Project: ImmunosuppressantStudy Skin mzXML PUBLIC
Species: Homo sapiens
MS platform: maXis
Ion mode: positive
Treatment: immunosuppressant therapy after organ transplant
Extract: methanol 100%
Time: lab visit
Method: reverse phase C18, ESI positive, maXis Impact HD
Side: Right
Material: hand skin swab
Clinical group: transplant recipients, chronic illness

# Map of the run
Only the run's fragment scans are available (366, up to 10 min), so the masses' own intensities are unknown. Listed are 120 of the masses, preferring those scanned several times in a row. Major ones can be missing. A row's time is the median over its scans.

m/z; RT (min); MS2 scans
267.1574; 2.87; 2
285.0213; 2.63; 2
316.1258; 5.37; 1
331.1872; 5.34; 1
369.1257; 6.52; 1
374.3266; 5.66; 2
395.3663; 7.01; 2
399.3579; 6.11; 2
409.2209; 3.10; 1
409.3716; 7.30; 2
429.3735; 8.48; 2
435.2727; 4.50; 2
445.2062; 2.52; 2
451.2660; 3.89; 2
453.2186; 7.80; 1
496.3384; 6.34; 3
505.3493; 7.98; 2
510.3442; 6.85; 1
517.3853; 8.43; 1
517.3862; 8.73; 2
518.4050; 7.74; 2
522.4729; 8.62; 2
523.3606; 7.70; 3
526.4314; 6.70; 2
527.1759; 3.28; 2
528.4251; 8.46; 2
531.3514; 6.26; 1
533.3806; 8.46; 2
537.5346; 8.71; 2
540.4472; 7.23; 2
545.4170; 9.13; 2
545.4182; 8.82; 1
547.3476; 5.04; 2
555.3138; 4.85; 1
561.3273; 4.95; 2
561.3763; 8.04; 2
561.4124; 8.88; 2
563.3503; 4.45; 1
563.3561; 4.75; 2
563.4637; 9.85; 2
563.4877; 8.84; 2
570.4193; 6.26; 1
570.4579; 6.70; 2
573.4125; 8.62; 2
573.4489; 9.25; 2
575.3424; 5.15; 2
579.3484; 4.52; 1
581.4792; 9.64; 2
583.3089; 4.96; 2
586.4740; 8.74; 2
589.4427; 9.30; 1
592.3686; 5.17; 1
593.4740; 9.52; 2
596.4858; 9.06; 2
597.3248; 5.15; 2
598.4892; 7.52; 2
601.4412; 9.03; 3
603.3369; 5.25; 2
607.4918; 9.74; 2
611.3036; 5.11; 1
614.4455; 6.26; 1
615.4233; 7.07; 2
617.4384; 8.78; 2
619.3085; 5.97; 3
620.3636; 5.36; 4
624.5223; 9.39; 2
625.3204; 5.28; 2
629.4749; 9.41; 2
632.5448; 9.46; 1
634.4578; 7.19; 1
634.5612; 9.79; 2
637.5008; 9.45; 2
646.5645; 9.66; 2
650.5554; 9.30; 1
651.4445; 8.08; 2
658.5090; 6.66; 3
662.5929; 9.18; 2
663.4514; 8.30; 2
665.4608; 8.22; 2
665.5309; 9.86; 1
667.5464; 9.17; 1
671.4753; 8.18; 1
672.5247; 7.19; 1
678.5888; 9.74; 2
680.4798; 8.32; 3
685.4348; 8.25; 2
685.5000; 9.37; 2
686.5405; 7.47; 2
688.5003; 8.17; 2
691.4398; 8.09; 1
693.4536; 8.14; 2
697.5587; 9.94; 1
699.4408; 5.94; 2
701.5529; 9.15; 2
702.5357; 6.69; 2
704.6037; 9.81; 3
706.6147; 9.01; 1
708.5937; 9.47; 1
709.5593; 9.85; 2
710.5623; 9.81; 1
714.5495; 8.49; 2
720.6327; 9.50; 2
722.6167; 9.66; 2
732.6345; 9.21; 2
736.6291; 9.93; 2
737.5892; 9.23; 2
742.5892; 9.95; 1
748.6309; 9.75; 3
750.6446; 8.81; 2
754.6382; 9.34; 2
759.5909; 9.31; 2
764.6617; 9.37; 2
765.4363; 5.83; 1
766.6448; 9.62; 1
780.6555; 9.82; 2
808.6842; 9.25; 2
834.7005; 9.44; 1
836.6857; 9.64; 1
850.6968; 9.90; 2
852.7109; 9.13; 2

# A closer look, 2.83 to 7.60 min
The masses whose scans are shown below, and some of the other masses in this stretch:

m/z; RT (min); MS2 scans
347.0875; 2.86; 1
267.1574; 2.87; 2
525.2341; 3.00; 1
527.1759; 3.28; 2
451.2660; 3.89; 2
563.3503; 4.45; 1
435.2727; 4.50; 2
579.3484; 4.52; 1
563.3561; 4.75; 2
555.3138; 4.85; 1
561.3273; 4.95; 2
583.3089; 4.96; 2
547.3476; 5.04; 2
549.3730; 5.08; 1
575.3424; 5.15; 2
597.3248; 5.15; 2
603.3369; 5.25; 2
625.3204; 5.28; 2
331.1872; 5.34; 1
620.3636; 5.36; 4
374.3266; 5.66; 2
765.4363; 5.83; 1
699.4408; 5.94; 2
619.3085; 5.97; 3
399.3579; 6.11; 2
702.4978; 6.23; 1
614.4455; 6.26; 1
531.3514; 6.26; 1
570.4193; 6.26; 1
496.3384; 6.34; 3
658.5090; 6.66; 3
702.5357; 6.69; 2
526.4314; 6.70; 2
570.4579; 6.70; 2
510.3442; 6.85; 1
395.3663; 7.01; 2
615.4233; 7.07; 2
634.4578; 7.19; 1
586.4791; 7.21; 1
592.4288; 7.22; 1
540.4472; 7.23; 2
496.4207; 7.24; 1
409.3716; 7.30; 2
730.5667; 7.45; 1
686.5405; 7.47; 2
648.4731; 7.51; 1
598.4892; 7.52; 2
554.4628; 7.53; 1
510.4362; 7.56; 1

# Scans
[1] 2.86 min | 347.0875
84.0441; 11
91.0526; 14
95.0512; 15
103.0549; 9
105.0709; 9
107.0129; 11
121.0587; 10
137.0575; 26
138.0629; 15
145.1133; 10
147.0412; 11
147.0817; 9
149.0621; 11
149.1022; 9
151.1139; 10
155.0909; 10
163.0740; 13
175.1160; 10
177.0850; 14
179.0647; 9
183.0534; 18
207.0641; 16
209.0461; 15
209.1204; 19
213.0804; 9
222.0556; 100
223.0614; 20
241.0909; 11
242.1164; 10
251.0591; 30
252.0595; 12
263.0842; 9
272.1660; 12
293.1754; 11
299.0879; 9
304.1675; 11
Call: [M+H]+ of C16H14N2O7; a weak lead is COC(=O)c1c(C)nc(CO)c(C(=O)O)c1-c1ccccc1[N+](=O)[O-] or something close to it. Class: Benzene and substituted derivatives. This scan alone may not settle the call.
Peaks: 84.0441 = C4H6NO+; 103.0549 = C8H7+; 105.0709 = C8H9+; 183.0534 = C8H9NO4+•; 207.0641 = C11H11O4+; 209.0461 = C13H7NO2+•; 222.0556 = C14H8NO2+; 251.0591 = C15H9NO3+•
Candidates for C16H14N2O7 [M+H]+, with the chance of each: COC(=O)c1c(C)nc(CO)c(C(=O)O)c1-c1ccccc1[N+](=O)[O-], p=28%; COC(=O)c1c(C)nc(CO)c(C(=O)O)c1-c1cccc([N+](=O)[O-])c1 (in silico), p=3%; not listed, p=69%

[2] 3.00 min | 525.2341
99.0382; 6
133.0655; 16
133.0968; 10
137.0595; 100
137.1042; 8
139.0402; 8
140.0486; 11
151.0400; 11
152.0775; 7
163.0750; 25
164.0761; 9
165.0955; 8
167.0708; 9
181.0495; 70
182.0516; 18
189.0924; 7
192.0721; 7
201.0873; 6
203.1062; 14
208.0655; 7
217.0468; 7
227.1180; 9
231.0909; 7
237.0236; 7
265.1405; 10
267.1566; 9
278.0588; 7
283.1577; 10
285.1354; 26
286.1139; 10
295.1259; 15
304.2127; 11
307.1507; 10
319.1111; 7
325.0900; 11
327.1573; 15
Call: Best ion formula, uncertain: C26H37O11+.
Peaks: 133.0655 = C9H9O+; 137.0595 = C8H9O2+; 151.0400 = C8H7O3+; 163.0750 = C10H11O2+; 167.0708 = C9H11O3+; 181.0495 = C9H9O4+; 203.1062 = C13H15O2+; 237.0236 = C7H9O9+; 325.0900 = C15H17O8+; 327.1573 = C20H23O4+
Candidates for C26H36O11 [M+H]+, with the chance of each: Secoisolariciresinol monoglucoside, COc1cc(CC(CO)C(COC2OC(CO)C(O)C(O)C2O)Cc2ccc(O)c(OC)c2)ccc1O, p=21%; COc1cc(CC(CO)C(CO)Cc2ccc(OC3OC(CO)C(O)C(O)C3O)c(OC)c2)ccc1O, p=17%; not listed, p=62%

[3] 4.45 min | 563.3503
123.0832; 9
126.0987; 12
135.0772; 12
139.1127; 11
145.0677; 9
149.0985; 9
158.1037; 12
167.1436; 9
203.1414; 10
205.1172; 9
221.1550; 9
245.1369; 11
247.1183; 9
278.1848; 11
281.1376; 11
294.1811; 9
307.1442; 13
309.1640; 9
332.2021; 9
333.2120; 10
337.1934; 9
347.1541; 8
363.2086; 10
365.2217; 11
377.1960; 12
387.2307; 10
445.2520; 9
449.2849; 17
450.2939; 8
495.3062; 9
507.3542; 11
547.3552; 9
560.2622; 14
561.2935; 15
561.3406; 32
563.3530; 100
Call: Low-mass fragments fit 167.1436 C11H19O+, 139.1127 C9H15O+. Formula: undetermined. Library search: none.

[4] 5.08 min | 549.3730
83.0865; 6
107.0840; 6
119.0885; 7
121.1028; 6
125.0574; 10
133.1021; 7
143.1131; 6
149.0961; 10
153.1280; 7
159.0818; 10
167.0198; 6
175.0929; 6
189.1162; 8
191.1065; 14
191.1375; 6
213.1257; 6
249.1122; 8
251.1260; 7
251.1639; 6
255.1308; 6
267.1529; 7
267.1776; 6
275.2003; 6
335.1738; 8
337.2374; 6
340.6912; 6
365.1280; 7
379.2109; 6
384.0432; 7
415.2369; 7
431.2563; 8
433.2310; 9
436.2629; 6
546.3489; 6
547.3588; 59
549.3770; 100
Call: Low-mass fragments fit 153.1280 C10H17O+, 133.1021 C10H13+, 83.0865 C6H11+. Formula: undetermined. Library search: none.

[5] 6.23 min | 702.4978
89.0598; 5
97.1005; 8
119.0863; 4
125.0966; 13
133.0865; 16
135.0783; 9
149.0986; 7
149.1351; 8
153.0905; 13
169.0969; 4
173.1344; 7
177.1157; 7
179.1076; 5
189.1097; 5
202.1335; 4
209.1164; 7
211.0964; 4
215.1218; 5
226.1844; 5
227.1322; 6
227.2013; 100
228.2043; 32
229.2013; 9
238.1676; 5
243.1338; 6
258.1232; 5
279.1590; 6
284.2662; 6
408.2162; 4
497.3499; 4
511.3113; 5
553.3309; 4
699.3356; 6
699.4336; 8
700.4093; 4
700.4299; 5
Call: [M+NH4]+ of C34H68O13; a weak lead is CCCCCCCCCCCC(=O)OCCOCCOCCOCCOCCOCCOCCOCCOCCOCCOCCO or something close to it. Class: Fatty Acyls. This scan alone may not settle the call.
Peaks: 89.0598 = C4H9O2+; 97.1005 = C7H13+; 119.0863 = C9H11+; 125.0966 = C8H13O+; 133.0865 = C6H13O3+; 153.0905 = C9H13O2+; 179.1076 = C11H15O2+; 209.1164 = C12H17O3+; 211.0964 = C11H15O4+; 227.2013 = C14H27O2+; 279.1590 = C16H23O4+

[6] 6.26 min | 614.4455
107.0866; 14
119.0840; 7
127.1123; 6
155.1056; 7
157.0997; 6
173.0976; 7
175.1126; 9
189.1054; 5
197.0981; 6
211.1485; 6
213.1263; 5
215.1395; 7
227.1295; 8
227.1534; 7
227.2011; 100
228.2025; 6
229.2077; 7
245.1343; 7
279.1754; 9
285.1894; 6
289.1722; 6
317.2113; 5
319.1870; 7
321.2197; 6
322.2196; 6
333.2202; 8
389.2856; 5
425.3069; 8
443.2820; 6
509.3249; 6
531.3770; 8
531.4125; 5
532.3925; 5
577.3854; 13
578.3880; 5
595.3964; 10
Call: [M+NH4]+ of C30H60O11; a weak lead is CCCCCCCCCCCC(=O)OCCOCCOCCOCCOCCOCCOCCOCCOCCO or something close to it. This scan alone may not settle the call.
Peaks: 107.0866 = C8H11+; 127.1123 = C8H15O+; 175.1126 = C12H15O+; 211.1485 = C16H19+; 213.1263 = C15H17O+; 227.2011 = C14H27O2+; 279.1754 = C20H23O+; 317.2113 = C20H29O3+; 321.2197 = C23H29O+; 333.2202 = C24H29O+

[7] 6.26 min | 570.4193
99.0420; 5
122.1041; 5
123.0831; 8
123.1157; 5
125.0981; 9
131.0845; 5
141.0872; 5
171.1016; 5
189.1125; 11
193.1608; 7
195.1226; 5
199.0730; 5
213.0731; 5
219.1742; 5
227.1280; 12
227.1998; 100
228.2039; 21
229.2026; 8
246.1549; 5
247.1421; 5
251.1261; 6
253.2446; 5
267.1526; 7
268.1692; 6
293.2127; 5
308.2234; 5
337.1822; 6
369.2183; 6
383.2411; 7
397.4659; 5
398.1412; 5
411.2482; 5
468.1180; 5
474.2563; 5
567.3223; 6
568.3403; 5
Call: Best ion formula, uncertain: C28H60NO10+.
Peaks: 171.1016 = C9H15O3+; 189.1125 = C9H17O4+; 195.1226 = C8H19O5+; 219.1742 = C15H23O+; 227.1280 = C12H19O4+; 227.1998 = C14H27O2+; 268.1692 = C18H22NO+; 293.2127 = C18H29O3+; 308.2234 = C18H30NO3+
Candidates for C28H56O10 [M+NH4]+, with the chance of each: CCCCCCCCCCCC(=O)OCCOCCOCCOCCOCCOCCOCCOCCO, p=38%; not listed, p=62%

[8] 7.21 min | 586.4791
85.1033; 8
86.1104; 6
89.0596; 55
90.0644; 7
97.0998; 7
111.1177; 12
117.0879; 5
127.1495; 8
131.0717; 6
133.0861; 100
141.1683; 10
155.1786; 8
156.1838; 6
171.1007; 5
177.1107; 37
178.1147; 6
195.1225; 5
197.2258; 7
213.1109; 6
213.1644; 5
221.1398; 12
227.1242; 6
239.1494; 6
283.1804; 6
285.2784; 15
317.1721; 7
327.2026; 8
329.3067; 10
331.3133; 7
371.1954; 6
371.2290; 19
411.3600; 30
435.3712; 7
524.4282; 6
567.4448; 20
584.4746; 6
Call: Low-mass fragments fit 155.1786 C11H23+, 111.1177 C8H15+, 89.0596 C4H9O2+. Possible markers: 89.0596 (polyethylene glycol unit). Formula: undetermined. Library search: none.

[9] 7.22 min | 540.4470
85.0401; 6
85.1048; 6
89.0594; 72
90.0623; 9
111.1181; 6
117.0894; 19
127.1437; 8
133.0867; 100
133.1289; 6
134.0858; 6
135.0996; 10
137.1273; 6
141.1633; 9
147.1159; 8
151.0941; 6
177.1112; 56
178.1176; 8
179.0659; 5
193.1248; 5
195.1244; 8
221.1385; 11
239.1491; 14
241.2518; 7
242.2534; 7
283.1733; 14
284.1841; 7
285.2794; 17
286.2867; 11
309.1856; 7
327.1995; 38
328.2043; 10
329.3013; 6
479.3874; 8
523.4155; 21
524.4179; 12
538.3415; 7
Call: Likely formula C28H58O8 ([M+NH4]+, ion C28H62NO8+). Class: Organooxygen compounds.
Peaks: 141.1633 = C10H21+; 147.1159 = C11H15+; 239.1491 = C10H23O6+; 241.2518 = C16H33O+; 284.1841 = C15H26NO4+; 285.2794 = C18H37O2+; 327.1995 = C14H31O8+; 524.4179 = C27H58NO8+ (loss of CH4)
Candidates for C28H58O8 [M+NH4]+, with the chance of each: CCCCCCCCCCCCCCOCCOCCOCCOCCOCCOCCOCCO, p=43%; not listed, p=57%

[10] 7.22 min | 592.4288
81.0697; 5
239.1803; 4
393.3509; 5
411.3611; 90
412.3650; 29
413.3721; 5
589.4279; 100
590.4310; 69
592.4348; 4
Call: Best ion formula, uncertain: C35H59O7+. What was isolated is the M+1 isotope of that ion.

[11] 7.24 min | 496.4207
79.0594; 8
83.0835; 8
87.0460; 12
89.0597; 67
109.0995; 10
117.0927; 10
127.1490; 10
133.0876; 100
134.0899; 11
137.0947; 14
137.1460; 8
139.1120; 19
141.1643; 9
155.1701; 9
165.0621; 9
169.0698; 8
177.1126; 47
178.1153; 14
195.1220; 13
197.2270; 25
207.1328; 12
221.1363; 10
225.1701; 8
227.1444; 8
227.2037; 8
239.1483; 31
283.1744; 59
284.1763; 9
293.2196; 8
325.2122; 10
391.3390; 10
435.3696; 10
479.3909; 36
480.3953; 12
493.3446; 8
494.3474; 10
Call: Likely formula C26H54O7 ([M+NH4]+, ion C26H58NO7+). This scan alone may not settle the call.
Peaks: 127.1490 = C9H19+; 139.1120 = C9H15O+; 141.1643 = C10H21+; 169.0698 = C5H13O6+; 195.1220 = C8H19O5+; 197.2270 = C14H29+; 239.1483 = C10H23O6+; 283.1744 = C12H27O7+; 435.3696 = C24H51O6+ (loss of C2H7NO)
Candidates for C26H54O7 [M+NH4]+, with the chance of each: 3,6,9,12,15,18-Hexaoxadotriacontan-1-ol, CCCCCCCCCCCCCCOCCOCCOCCOCCOCCOCCO, p=28%; CCCCCCCCCCCCC(C)OCCOCCOCCOCCOCCOCCO (in silico), p=5%; not listed, p=67%

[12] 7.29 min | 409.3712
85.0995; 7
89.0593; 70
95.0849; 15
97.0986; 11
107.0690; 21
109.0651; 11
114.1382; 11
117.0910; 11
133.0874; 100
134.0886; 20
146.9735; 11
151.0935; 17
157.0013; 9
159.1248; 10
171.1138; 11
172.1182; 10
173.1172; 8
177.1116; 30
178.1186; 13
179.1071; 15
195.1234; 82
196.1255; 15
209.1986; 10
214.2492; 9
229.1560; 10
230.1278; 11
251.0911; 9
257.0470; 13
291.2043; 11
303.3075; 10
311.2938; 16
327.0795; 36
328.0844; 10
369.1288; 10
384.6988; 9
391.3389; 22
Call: Low-mass fragments fit 109.0651 C7H9O+, 95.0849 C7H11+, 89.0593 C4H9O2+. Possible markers: 89.0593 (polyethylene glycol unit). Formula: undetermined. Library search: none.

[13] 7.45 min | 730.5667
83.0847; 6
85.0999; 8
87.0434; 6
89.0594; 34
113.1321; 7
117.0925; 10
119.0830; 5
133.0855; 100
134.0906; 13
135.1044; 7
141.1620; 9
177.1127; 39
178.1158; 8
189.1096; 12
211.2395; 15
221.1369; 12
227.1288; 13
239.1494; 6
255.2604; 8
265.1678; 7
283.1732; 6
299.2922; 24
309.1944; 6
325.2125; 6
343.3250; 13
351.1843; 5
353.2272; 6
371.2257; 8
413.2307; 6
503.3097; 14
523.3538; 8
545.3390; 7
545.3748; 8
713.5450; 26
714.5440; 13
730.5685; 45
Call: Likely formula C37H76O12 ([M+NH4]+, ion C37H80NO12+). Class: Organooxygen compounds.
Peaks: 83.0847 = C6H11+; 87.0434 = C4H7O2+; 89.0594 = C4H9O2+; 113.1321 = C8H17+; 133.0855 = C6H13O3+; 177.1127 = C8H17O4+; 227.1288 = C12H19O4+; 239.1494 = C10H23O6+; 343.3250 = C24H41N+•; 371.2257 = C16H35O9+; 503.3097 = C22H47O12+; 713.5450 = C37H77O12+ (loss of NH3); 730.5685 = precursor
Candidates for C37H76O12 [M+NH4]+, with the chance of each: CCCCCCCCCCCCCCCOCCOCCOCCOCCOCCOCCOCCOCCOCCOCCOCCO, p=21%; not listed, p=79%

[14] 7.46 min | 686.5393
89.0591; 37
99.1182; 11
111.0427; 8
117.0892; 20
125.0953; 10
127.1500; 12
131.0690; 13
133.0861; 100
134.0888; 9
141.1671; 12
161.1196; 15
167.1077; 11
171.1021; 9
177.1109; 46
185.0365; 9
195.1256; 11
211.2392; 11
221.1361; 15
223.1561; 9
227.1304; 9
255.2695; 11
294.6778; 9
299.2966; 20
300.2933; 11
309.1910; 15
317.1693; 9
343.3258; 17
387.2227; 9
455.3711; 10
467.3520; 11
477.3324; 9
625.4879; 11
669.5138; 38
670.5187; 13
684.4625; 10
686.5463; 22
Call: Best ion formula, uncertain: C35H76NO11+. This scan alone may not settle the call.
Peaks: 89.0591 = C4H9O2+; 125.0953 = C8H13O+; 133.0861 = C6H13O3+; 161.1196 = C11H15N+•; 167.1077 = C10H15O2+; 171.1021 = C9H15O3+; 195.1256 = C11H17NO2+•; 255.2695 = C17H35O+; 309.1910 = C14H29O7+; 387.2227 = C16H35O10+; 625.4879 = C33H69O10+ (loss of C2H7NO); 669.5138 = C35H73O11+ (loss of NH3); 686.5463 = precursor
Candidates for C35H72O11 [M+NH4]+, with the chance of each: CCCCCCCCCCCCCCCOCCOCCOCCOCCOCCOCCOCCOCCOCCOCCO, p=12%; not listed, p=88%

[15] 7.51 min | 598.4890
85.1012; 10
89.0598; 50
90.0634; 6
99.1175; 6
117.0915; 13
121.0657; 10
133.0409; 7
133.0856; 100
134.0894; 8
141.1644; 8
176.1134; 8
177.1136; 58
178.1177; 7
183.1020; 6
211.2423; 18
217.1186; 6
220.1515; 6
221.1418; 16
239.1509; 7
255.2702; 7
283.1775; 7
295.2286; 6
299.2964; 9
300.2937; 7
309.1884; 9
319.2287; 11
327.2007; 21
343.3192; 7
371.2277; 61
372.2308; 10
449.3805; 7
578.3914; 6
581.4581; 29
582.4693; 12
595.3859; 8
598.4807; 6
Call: [M+NH4]+ of C31H64O9; a weak lead is CCCCCCCCCCCCCCCOCCOCCOCCOCCOCCOCCOCCOCCO or something close to it. Class: Organooxygen compounds.
Peaks: 85.1012 = C6H13+; 99.1175 = C7H15+; 117.0915 = C6H13O2+; 121.0657 = C8H9O+; 141.1644 = C10H21+; 183.1020 = C10H15O3+; 211.2423 = C15H31+; 221.1418 = C13H19NO2+•; 295.2286 = C18H31O3+; 299.2964 = C19H39O2+; 319.2287 = C20H31O3+; 327.2007 = C14H31O8+; 371.2277 = C16H35O9+
Candidates for C31H64O9 [M+NH4]+, with the chance of each: CCCCCCCCCCCCCCCOCCOCCOCCOCCOCCOCCOCCOCCO, p=41%; not listed, p=59%

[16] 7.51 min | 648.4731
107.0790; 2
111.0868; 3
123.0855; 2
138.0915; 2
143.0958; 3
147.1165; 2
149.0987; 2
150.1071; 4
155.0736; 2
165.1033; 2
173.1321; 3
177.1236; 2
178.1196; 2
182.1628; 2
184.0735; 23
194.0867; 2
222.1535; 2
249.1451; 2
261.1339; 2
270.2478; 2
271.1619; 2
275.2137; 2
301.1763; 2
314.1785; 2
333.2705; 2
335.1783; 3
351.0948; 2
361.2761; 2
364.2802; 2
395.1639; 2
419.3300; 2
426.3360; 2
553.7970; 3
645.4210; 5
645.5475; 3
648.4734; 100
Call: Low-mass fragments fit 173.1321 C13H17+, 147.1165 C11H15+. Formula: undetermined. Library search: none.

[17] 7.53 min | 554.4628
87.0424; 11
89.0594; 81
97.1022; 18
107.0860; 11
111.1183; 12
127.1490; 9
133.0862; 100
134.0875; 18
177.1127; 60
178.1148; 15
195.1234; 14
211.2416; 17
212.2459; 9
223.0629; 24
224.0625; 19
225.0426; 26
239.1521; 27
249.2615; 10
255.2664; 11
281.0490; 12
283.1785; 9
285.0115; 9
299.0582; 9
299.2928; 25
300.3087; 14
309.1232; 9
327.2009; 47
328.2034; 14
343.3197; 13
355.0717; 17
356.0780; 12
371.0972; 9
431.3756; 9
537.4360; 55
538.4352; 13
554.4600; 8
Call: Losses from the precursor: NH3 to 537.4360. Low-mass fragments fit 127.1490 C9H19+, 107.0860 C8H11+, 97.1022 C7H13+, 89.0594 C4H9O2+. Possible markers: 89.0594 (polyethylene glycol unit). Formula: undetermined. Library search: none.

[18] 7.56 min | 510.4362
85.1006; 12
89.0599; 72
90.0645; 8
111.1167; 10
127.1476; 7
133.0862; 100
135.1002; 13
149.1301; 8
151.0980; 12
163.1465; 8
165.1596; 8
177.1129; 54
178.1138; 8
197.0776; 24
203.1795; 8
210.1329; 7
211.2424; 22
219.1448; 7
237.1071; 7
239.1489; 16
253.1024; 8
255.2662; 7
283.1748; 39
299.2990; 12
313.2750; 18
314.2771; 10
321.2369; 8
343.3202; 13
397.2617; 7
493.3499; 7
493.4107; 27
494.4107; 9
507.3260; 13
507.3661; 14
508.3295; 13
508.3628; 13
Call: Best ion formula, uncertain: C27H60NO7+.
Peaks: 85.1006 = C6H13+; 111.1167 = C8H15+; 127.1476 = C9H19+; 203.1795 = C15H23+; 210.1329 = C8H20NO5+; 211.2424 = C15H31+; 239.1489 = C10H23O6+; 283.1748 = C12H27O7+; 493.4107 = C27H57O7+ (loss of NH3)

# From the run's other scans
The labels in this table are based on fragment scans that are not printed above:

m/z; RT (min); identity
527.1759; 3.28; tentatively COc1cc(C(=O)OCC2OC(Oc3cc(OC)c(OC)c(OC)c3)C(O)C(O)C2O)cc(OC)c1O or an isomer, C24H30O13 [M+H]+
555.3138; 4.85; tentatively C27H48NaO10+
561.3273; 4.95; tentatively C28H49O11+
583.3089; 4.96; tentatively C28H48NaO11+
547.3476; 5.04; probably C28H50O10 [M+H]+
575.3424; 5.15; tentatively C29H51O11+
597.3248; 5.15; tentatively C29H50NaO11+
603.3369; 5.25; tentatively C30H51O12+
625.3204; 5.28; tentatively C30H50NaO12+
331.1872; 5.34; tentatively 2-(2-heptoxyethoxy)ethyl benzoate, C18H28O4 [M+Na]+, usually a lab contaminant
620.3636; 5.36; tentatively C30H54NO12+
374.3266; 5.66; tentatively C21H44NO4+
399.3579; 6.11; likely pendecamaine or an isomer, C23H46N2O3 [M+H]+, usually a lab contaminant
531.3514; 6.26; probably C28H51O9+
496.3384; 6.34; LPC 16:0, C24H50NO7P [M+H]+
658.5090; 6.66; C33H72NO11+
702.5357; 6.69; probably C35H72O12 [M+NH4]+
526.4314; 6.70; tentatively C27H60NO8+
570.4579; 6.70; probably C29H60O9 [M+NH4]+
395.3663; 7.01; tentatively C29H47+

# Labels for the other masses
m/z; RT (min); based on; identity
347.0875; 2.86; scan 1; tentatively COC(=O)c1c(C)nc(CO)c(C(=O)O)c1-c1ccccc1[N+](=O)[O-] or an isomer, C16H14N2O7 [M+H]+
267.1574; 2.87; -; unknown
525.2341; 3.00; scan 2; tentatively C26H37O11+
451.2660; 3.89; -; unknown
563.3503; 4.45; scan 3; unknown
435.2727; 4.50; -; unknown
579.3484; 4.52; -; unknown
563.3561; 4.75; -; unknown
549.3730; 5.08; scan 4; unknown
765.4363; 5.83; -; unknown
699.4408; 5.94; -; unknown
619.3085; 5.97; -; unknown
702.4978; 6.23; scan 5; tentatively CCCCCCCCCCCC(=O)OCCOCCOCCOCCOCCOCCOCCOCCOCCOCCOCCO or an isomer, C34H68O13 [M+NH4]+, usually a lab contaminant
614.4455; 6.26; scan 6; tentatively CCCCCCCCCCCC(=O)OCCOCCOCCOCCOCCOCCOCCOCCOCCO or an isomer, C30H60O11 [M+NH4]+, usually a lab contaminant
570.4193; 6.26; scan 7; tentatively C28H60NO10+
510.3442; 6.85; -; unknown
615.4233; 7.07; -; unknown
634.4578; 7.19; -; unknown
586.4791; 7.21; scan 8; unknown
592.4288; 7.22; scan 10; perhaps an isotope peak of C35H59O7+
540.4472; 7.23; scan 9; probably C28H58O8 [M+NH4]+
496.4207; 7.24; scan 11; probably C26H54O7 [M+NH4]+
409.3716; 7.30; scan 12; unknown
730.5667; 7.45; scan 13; probably C37H76O12 [M+NH4]+, in a PEG-type series, so probably a contaminant
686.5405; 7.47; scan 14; tentatively C35H76NO11+, in a PEG-type series, so probably a contaminant
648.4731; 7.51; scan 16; unknown
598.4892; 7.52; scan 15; tentatively CCCCCCCCCCCCCCCOCCOCCOCCOCCOCCOCCOCCOCCO or an isomer, C31H64O9 [M+NH4]+, usually a lab contaminant
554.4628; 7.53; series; likely an ethoxylated polymer, in a series 44.026 Da apart in neutral mass
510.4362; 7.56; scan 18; tentatively C27H60NO7+, in a PEG-type series, so probably a contaminant